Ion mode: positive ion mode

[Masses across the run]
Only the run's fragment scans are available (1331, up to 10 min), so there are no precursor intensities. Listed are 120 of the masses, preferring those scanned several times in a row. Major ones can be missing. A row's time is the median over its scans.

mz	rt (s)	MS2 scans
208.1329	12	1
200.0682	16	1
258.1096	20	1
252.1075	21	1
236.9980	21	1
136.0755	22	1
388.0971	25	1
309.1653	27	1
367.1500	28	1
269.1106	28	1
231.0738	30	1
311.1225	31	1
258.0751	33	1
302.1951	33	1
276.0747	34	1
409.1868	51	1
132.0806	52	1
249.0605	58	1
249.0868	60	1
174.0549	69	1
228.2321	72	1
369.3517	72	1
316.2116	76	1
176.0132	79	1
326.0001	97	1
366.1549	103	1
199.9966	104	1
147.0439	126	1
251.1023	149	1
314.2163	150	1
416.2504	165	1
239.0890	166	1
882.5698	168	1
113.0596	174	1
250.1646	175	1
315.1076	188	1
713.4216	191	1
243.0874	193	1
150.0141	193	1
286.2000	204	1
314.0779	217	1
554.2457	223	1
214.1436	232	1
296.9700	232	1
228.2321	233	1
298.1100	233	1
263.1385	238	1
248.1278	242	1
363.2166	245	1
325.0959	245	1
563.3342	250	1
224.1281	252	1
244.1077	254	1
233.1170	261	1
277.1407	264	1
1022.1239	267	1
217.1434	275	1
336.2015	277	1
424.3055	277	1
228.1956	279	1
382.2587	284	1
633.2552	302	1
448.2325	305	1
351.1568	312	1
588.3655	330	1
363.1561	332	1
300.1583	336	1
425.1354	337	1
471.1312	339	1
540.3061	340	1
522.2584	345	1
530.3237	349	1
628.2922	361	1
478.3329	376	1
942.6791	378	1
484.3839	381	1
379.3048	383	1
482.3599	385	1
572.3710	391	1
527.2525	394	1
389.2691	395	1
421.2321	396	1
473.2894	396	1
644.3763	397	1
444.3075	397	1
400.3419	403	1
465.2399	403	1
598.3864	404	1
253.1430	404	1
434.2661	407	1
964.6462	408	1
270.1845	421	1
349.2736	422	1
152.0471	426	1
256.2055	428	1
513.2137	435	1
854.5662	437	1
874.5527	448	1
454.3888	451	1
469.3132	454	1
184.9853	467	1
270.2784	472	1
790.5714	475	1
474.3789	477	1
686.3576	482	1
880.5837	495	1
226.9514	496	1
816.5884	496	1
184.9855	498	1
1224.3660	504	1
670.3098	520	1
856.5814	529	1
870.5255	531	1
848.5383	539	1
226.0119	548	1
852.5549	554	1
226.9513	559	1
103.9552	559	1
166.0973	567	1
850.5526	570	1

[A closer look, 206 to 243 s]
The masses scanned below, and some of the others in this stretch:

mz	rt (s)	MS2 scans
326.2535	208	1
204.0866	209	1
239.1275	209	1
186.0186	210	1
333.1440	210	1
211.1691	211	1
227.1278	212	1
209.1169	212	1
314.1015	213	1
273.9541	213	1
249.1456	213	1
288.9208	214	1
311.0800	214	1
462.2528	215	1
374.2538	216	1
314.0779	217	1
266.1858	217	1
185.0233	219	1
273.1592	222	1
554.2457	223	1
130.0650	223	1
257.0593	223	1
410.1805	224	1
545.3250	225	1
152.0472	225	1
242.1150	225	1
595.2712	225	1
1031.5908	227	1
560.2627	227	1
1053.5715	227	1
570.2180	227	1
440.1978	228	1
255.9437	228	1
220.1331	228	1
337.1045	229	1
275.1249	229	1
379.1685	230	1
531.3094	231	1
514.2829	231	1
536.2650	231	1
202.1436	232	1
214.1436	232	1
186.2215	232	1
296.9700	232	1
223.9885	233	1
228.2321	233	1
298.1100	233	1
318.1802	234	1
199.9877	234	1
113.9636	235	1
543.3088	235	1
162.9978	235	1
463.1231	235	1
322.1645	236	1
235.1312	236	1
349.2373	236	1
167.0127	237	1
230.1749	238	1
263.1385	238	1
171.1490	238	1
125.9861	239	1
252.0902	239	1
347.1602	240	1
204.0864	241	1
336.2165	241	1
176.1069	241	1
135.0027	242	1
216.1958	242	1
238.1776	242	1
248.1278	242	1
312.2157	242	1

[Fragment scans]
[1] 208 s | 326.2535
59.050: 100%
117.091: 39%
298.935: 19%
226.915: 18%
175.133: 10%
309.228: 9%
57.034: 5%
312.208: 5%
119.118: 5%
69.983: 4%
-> Tentatively PPG (5), CC(O)COC(C)COC(C)COC(C)COC(C)CO or a related isomer (C15H32O6, [M+NH4]+). Estimated probability 0.63. Class: Organooxygen compounds.
Peak assignments:
309.228 C15H33O6+ loss of NH3
175.133 C9H19O3+
117.091 C6H13O2+
59.050 C3H7O+
57.034 C3H5O+
Candidates for C15H32O6 [M+NH4]+, with the chance of each:
0.29 PPG (5), CC(O)COC(C)COC(C)COC(C)COC(C)CO
0.71 not listed

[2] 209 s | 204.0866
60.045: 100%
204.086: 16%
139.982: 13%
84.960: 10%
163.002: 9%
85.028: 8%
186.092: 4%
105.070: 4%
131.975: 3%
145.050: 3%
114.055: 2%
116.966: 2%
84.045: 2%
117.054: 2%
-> Ion formula probably C8H14NO5+. This spectrum alone may not be enough to confirm it. Estimated probability 0.84.
Peak assignments:
204.086 C8H14NO5+ precursor
85.028 C4H5O2+
60.045 C2H6NO+

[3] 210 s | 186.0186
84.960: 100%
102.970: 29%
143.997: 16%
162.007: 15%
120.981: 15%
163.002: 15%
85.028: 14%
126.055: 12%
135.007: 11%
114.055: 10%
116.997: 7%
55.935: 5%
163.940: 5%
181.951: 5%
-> Likely calcium adduct ion: CaC4H8N3O3+. Estimated probability 0.61.

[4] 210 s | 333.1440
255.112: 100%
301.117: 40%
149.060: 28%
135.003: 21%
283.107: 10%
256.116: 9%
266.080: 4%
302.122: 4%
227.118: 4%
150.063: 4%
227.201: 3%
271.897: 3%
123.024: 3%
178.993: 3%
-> Ion C17H21N2O5+, likely [M+H]+ of C17H20N2O5; structure open. Estimated probability 0.82.
Peak assignments:
301.117 C16H17N2O4+ loss of CH4O
283.107 C16H15N2O3+
266.080 C16H12NO3+
255.112 C15H15N2O2+ loss of C2H6O3
149.060 C9H9O2+
135.003 C2H3N2O5+

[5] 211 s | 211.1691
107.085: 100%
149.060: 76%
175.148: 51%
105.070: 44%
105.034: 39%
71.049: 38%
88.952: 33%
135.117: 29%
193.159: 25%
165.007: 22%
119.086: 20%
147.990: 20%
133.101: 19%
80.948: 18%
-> Ion C13H23O2+, likely [M+H]+ of C13H22O2; structure open. Estimated probability 0.86.
Peak assignments:
193.159 C13H21O+ loss of H2O
175.148 C13H19+ loss of 2 H2O
135.117 C10H15+ loss of C3H8O2
133.101 C10H13+
107.085 C8H11+
105.070 C8H9+
71.049 C4H7O+
Candidates for C13H22O2 [M+H]+, with the chance of each:
0.07 C=C1CCC(O)C(C)(C)C1CCC(C)=O
0.06 CC(=O)CCC=C(C)CCC(=O)C(C)C (in silico)
0.04 4-(4-hydroxy-2,6,6-trimethylcyclohexen-1-yl)butan-2-one, CC(=O)CCC1=C(C)CC(O)CC1(C)C
0.83 not listed

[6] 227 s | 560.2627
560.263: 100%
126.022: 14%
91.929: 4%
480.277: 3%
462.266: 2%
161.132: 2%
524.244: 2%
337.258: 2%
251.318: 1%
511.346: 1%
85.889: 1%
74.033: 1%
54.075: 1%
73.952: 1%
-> Small ions: 161.132 C12H17+. Formula candidates: C28H43NNaO7S+ 0.18. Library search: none.

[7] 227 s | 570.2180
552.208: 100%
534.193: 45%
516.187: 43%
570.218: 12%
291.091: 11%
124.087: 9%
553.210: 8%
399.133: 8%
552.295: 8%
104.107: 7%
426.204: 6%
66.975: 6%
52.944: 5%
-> Formula C26H26F3N9O3 ([M+H]+), rings plus double bonds: 17. No structure assigned.
Peak assignments:
570.218 C26H27F3N9O3+ precursor
552.208 C26H25F3N9O2+ loss of H2O
534.193 C26H24F2N8O3+•
516.187 C26H21F3N9+ loss of 3 H2O
124.087 C6H10N3+
104.107 C5H14NO+

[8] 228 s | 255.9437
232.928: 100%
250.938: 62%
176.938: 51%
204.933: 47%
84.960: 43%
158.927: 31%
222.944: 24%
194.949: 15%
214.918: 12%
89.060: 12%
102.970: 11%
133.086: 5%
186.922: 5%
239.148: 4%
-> Likely inorganic or metal-containing ion. Estimated probability 0.80.

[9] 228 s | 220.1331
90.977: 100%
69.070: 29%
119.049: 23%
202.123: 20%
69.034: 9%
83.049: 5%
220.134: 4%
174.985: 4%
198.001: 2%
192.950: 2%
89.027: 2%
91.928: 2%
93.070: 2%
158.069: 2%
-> Ion C13H18NO2+, likely [M+H]+ of C13H17NO2; structure open. Much of the strong signal is not assigned to this ion.

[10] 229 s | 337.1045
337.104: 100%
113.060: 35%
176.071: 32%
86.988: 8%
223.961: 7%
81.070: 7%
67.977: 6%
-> Ion formula probably C18H18NaO5+.

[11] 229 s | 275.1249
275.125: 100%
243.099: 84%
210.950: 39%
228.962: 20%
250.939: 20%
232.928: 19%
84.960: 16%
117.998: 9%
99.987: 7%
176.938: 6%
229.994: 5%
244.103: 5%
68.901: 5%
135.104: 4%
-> Ion formula probably C14H20NaO4+.

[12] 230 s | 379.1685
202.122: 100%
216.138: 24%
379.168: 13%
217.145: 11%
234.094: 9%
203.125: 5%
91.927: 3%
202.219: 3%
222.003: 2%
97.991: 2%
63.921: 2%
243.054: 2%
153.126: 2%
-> Ion formula probably C19H27N2O4S+. This scan alone may not settle the call. Estimated probability 0.89.
Peak assignments:
379.168 C19H27N2O4S+ precursor
234.094 C13H16NOS+
217.145 C14H19NO+•
216.138 C14H18NO+
202.122 C13H16NO+
Candidates for C19H28N2O5S [M+H-H2O]+, with the chance of each:
0.11 CC(C)(CO)C(O)C(=O)NCCC(=O)NCCSC(=O)Cc1ccccc1 (in silico)
0.89 not listed

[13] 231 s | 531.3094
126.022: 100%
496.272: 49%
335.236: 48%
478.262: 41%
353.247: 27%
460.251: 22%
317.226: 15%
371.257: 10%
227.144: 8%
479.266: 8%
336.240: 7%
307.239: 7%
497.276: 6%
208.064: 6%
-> Ion formula probably C26H47N2O7S+. Estimated probability 0.67. Class: Steroids and steroid derivatives.
Peak assignments:
496.272 C26H42NO6S+ loss of H2O + NH3
478.262 C26H40NO5S+ loss of 2 H2O + NH3
460.251 C26H38NO4S+
371.257 C24H35O3+
307.239 C18H31N2O2+
227.144 C16H19O+
208.064 C7H14NO4S+
126.022 C2H8NO3S+
Candidates for C26H43NO7S [M+NH4]+, with the chance of each:
0.14 CC(CCC(=O)NCCS(=O)(=O)O)C1CCC2C3C(=O)C(O)C4CC(O)CCC4(C)C3CCC12C (in silico)
0.86 not listed

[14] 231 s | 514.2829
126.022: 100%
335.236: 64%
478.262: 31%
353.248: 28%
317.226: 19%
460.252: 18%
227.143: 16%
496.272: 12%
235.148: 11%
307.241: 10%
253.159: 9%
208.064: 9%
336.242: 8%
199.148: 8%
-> Tentatively 7-oxo-taurodeoxycholate, CC(CCC(=O)NCCS(=O)(=O)O)C1CCC2C3C(=O)CC4CC(O)CCC4(C)C3CC(O)C12C (C26H43NO7S, [M+H]+). Estimated probability 0.53. Class: Steroids and steroid derivatives.
Peak assignments:
496.272 C26H42NO6S+ loss of H2O
478.262 C26H40NO5S+ loss of 2 H2O
460.252 C26H38NO4S+ loss of 3 H2O
353.248 C24H33O2+
335.236 C24H31O+
317.226 C24H29+
307.241 C23H31+
253.159 C18H21O+
235.148 C18H19+
227.143 C16H19O+
208.064 C7H14NO4S+
199.148 C15H19+
126.022 C2H8NO3S+
Candidates for C26H43NO7S [M+H]+, with the chance of each:
0.53 7-oxo-taurodeoxycholate, CC(CCC(=O)NCCS(=O)(=O)O)C1CCC2C3C(=O)CC4CC(O)CCC4(C)C3CC(O)C12C
0.47 not listed

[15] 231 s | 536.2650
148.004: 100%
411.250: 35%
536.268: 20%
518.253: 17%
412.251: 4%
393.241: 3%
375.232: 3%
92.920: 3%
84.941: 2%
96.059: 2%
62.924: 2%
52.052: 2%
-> Appears at about the same time as scan 14, and together they fit one molecule, C26H43NO7S, as [M+H]+ there and [M+Na]+ here. Without that clue: Tentatively CC(CCC(=O)NCCS(=O)(=O)O)C1CCC2C3C(O)CC4CC(O)CCC4(C)C3CC(=O)C12C or a related isomer (C26H43NO7S, [M+Na]+). Estimated probability 0.64. Class: Steroids and steroid derivatives.
Peak assignments:
536.268 C26H43NNaO7S+ precursor
518.253 C26H41NNaO6S+ loss of H2O
411.250 C24H36NaO4+

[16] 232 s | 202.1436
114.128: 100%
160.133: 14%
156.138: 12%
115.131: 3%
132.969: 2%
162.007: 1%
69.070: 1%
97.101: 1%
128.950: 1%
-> [M+H]+ of C10H19NO3, probably N-Acetylaminooctanoic acid, CCCCCCC(NC(C)=O)C(=O)O. Estimated probability 0.73. Class: Carboxylic acids and derivatives.
Peak assignments:
160.133 C8H18NO2+ loss of C2H2O
156.138 C9H18NO+ loss of CH2O2
114.128 C7H16N+ loss of C3H4O3
Candidates for C10H19NO3 [M+H]+, with the chance of each:
0.73 N-Acetylaminooctanoic acid, CCCCCCC(NC(C)=O)C(=O)O
0.27 not listed

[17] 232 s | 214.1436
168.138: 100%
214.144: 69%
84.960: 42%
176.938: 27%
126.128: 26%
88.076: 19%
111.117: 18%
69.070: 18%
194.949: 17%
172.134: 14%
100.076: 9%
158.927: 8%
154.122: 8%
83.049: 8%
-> Ion C11H20NO3+, likely [M+H]+ of C11H19NO3; structure open. Estimated probability 0.90.
Peak assignments:
214.144 C11H20NO3+ precursor
172.134 C9H18NO2+ loss of C2H2O
168.138 C10H18NO+ loss of CH2O2
154.122 C9H16NO+ loss of C2H4O2
126.128 C8H16N+ loss of C3H4O3
111.117 C8H15+
100.076 C5H10NO+
88.076 C4H10NO+
83.049 C5H7O+
69.070 C5H9+

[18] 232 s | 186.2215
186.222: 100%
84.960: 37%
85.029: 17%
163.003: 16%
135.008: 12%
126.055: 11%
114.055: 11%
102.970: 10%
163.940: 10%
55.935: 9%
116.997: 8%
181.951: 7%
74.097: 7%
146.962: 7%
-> Ion formula probably C12H28N+. This spectrum alone may not be enough to confirm it. Much of the strong signal is not assigned to this ion.

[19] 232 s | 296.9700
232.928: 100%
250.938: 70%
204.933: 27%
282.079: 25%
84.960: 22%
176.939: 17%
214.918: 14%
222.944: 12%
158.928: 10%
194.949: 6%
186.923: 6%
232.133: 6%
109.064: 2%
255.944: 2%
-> Likely inorganic or metal-containing ion. Estimated probability 0.80.

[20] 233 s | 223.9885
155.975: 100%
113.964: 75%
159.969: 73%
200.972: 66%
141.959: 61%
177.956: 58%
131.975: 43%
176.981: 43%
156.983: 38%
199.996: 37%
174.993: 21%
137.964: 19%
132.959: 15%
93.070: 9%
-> Likely inorganic or metal-containing ion. Estimated probability 0.80.

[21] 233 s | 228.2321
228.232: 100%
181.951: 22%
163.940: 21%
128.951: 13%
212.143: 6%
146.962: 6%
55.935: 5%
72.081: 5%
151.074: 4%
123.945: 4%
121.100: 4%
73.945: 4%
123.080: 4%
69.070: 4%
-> Likely inorganic or metal-containing ion. Estimated probability 0.80.

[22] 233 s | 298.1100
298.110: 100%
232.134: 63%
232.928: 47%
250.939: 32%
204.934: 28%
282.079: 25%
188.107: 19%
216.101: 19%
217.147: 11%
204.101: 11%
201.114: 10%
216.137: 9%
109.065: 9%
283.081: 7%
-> Likely calcium adduct ion: CaC8H24N3O4S+. Estimated probability 0.52.

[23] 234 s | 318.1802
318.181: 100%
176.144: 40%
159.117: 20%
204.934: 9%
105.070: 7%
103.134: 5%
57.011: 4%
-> Small ions: 159.117 C12H15+, 105.070 C8H9+. Formula candidates: C17H24N3O3+ 0.12. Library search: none.

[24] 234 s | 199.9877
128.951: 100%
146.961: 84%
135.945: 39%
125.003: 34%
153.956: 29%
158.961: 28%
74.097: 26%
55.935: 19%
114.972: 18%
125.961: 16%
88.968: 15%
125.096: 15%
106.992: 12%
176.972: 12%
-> Likely inorganic or metal-containing ion. Estimated probability 0.80.

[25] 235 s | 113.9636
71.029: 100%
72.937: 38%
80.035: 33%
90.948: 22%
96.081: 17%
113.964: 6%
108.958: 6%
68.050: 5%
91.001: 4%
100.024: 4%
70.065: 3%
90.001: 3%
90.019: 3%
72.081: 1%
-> Likely iron adduct ion: FeC2H4NO+. This scan alone may not settle the call. Estimated probability 0.95.

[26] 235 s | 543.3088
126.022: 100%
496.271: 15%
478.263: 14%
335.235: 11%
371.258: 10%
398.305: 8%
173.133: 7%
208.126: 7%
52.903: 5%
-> Small ions: 173.133 C13H17+. Formula candidates: C27H47N2O7S+ 0.47. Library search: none.

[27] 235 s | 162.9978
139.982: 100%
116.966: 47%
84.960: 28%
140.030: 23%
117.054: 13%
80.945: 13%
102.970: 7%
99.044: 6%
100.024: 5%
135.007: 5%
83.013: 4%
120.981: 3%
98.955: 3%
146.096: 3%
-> Likely inorganic or metal-containing ion. This scan alone may not settle the call. Estimated probability 0.78.

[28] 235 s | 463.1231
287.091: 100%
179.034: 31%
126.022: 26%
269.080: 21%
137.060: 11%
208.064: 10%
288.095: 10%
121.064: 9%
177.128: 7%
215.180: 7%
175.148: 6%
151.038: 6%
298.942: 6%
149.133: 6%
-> Composition C22H23O11+; not identified further. Estimated probability 0.99. Class: Isoflavonoids.
Peak assignments:
287.091 C16H15O5+
269.080 C16H13O4+
179.034 C9H7O4+
177.128 C12H17O+
151.038 C8H7O3+
149.133 C11H17+
137.060 C8H9O2+
121.064 C8H9O+

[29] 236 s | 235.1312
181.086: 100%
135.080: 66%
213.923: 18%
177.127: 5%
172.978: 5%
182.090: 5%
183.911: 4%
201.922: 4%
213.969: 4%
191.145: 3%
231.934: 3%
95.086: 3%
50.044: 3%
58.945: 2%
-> Ion formula probably C12H20NaO3+. This ion alone may not settle the call.

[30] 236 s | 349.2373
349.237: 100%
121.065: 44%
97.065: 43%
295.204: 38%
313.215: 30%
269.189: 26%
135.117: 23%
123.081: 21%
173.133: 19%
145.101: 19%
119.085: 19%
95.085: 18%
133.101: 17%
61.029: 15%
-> Tentatively 20beta-dihydrocorticosterone, CC12CCC(=O)C=C1CCC1C2C(O)CC2(C)C(C(O)CO)CCC12 (C21H32O4, [M+H]+). Estimated probability 0.52. Class: Steroids and steroid derivatives.
Peak assignments:
349.237 C21H33O4+ precursor
313.215 C21H29O2+ loss of 2 H2O
269.189 C19H25O+
173.133 C13H17+
145.101 C11H13+
135.117 C10H15+
133.101 C10H13+
123.081 C8H11O+
121.065 C8H9O+
119.085 C9H11+
97.065 C6H9O+
95.085 C7H11+
61.029 C2H5O2+
Candidates for C21H32O4 [M+H]+, with the chance of each:
0.52 20beta-dihydrocorticosterone, CC12CCC(=O)C=C1CCC1C2C(O)CC2(C)C(C(O)CO)CCC12
0.05 CC12CCC3C(CCC4=CC(=O)CC(O)C43C)C1CCC2C(O)CO
0.43 not listed

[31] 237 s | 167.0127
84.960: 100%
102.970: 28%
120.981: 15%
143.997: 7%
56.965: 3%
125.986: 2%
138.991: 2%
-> Likely inorganic or metal-containing ion. Estimated probability 0.80.

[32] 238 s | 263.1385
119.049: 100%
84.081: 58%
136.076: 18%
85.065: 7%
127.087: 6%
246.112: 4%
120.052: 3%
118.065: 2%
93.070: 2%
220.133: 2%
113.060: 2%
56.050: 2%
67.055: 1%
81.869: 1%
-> Ion formula probably C14H19N2O3+. This spectrum alone may not be enough to confirm it. Estimated probability 0.77.
Peak assignments:
246.112 C14H16NO3+ loss of NH3
136.076 C8H10NO+
127.087 C6H11N2O+
119.049 C8H7O+
85.065 C5H9O+
84.081 C5H10N+

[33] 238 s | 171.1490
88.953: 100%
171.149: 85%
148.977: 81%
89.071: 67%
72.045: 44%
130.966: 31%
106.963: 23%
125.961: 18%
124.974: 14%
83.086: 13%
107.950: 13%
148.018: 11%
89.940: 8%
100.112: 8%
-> Composition C9H19N2O+; not identified further. This scan alone may not settle the call. Much of the strong signal is not assigned to this ion.

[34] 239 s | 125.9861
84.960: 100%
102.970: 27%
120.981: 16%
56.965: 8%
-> Likely calcium adduct ion: CaC3H4NO2+. Estimated probability 0.65.

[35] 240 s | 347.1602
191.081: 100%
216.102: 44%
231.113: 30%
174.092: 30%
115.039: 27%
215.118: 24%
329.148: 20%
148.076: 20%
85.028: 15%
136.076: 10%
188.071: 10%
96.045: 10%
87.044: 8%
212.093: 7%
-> Ion C18H23N2O5+, likely [M+H]+ of C18H22N2O5; structure open. This scan alone may not settle the call. Estimated probability 0.78.
Peak assignments:
329.148 C18H21N2O4+ loss of H2O
231.113 C13H15N2O2+
216.102 C13H14NO2+
215.118 C13H15N2O+
191.081 C10H11N2O2+
188.071 C11H10NO2+
174.092 C11H12NO+
148.076 C9H10NO+
136.076 C8H10NO+
115.039 C5H7O3+
96.045 C5H6NO+
87.044 C4H7O2+
85.028 C4H5O2+

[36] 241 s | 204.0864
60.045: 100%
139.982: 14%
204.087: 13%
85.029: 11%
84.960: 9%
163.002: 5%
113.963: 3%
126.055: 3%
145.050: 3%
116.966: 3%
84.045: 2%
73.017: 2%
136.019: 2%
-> Ion formula probably C8H14NO5+. This spectrum alone may not be enough to confirm it. Estimated probability 0.84.
Peak assignments:
204.087 C8H14NO5+ precursor
85.029 C4H5O2+
60.045 C2H6NO+

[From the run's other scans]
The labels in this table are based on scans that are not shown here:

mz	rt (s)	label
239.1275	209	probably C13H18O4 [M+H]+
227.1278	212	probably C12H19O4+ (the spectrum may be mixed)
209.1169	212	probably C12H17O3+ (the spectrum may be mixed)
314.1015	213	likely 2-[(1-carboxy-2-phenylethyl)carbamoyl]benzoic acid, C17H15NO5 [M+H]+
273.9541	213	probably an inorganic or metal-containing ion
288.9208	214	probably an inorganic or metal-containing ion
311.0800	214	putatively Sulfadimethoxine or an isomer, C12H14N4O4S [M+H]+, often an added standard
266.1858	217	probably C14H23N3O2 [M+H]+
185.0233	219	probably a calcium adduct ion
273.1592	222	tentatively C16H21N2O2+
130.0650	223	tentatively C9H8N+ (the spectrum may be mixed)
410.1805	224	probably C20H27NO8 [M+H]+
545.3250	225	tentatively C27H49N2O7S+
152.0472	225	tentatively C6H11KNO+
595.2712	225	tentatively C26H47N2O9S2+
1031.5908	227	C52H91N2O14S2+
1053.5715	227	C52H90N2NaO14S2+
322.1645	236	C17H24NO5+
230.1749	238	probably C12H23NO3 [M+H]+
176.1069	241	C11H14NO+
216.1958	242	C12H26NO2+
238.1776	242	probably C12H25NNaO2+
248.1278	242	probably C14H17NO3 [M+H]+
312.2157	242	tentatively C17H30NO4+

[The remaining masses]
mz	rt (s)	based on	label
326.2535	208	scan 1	tentatively PPG (5) or an isomer, C15H32O6 [M+NH4]+, usually a lab contaminant
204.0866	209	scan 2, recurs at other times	tentatively C8H14NO5+ (perhaps background, or a peak's tail)
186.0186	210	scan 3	probably a calcium adduct ion
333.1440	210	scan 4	probably C17H20N2O5 [M+H]+
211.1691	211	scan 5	probably C13H22O2 [M+H]+
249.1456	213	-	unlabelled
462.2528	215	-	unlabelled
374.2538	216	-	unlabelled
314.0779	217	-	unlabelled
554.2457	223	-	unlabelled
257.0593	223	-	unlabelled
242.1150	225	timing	probably [M+Na]+ of the molecule that gives 220.1331 (C13H17NO2)
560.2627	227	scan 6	unlabelled
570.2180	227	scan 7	probably C26H26F3N9O3 [M+H]+
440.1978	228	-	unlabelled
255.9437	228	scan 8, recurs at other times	probably an inorganic or metal-containing ion (perhaps background, or a peak's tail)
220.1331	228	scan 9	probably C13H17NO2 [M+H]+ (the spectrum may be mixed)
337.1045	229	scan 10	tentatively C18H18NaO5+
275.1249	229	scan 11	tentatively C14H20NaO4+
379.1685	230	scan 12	tentatively C19H27N2O4S+
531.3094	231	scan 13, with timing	probably [M+NH4]+ of the molecule that gives 514.2829 (tentatively 7-oxo-taurodeoxycholate)
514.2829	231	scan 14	tentatively 7-oxo-taurodeoxycholate, C26H43NO7S [M+H]+
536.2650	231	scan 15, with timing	tentatively CC(CCC(=O)NCCS(=O)(=O)O)C1CCC2C3C(O)CC4CC(O)CCC4(C)C3CC(=O)C12C or an isomer, C26H43NO7S [M+Na]+, though it may just be [M+Na]+ of the molecule that gives 514.2829 (tentatively 7-oxo-taurodeoxycholate)
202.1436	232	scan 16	likely N-Acetylaminooctanoic acid, C10H19NO3 [M+H]+
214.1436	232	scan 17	probably C11H19NO3 [M+H]+
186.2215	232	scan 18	tentatively C12H28N+ (the spectrum may be mixed)
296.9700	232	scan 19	probably an inorganic or metal-containing ion
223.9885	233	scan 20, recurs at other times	probably an inorganic or metal-containing ion (perhaps background, or a peak's tail)
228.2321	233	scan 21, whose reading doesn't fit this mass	unlabelled
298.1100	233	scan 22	probably a calcium adduct ion
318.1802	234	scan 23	unlabelled
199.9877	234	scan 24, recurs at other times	probably an inorganic or metal-containing ion (perhaps background, or a peak's tail)
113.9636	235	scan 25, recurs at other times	probably an iron adduct ion (perhaps background, or a peak's tail)
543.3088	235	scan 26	unlabelled
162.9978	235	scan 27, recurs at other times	probably an inorganic or metal-containing ion (perhaps background, or a peak's tail)
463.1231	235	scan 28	C22H23O11+
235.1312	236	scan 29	tentatively C12H20NaO3+
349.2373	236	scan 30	tentatively 20beta-dihydrocorticosterone, C21H32O4 [M+H]+
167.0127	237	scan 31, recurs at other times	probably an inorganic or metal-containing ion (perhaps background, or a peak's tail)
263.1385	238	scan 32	tentatively C14H19N2O3+
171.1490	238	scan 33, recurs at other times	probably C9H19N2O+ (the spectrum may be mixed) (perhaps background, or a peak's tail)
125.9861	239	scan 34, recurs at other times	probably a calcium adduct ion (perhaps background, or a peak's tail)
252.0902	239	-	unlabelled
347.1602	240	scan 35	probably C18H22N2O5 [M+H]+
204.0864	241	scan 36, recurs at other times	tentatively C8H14NO5+ (perhaps background, or a peak's tail)
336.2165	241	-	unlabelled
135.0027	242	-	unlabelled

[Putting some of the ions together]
- At 228 s, 2 masses probably come from one molecule, C13H17NO2: 220.1331 [M+H]+ and 242.1150 [M+Na]+.
- At 231 s, 2 masses probably come from one molecule, tentatively 7-oxo-taurodeoxycholate (C26H43NO7S): 514.2829 [M+H]+ and 531.3094 [M+NH4]+.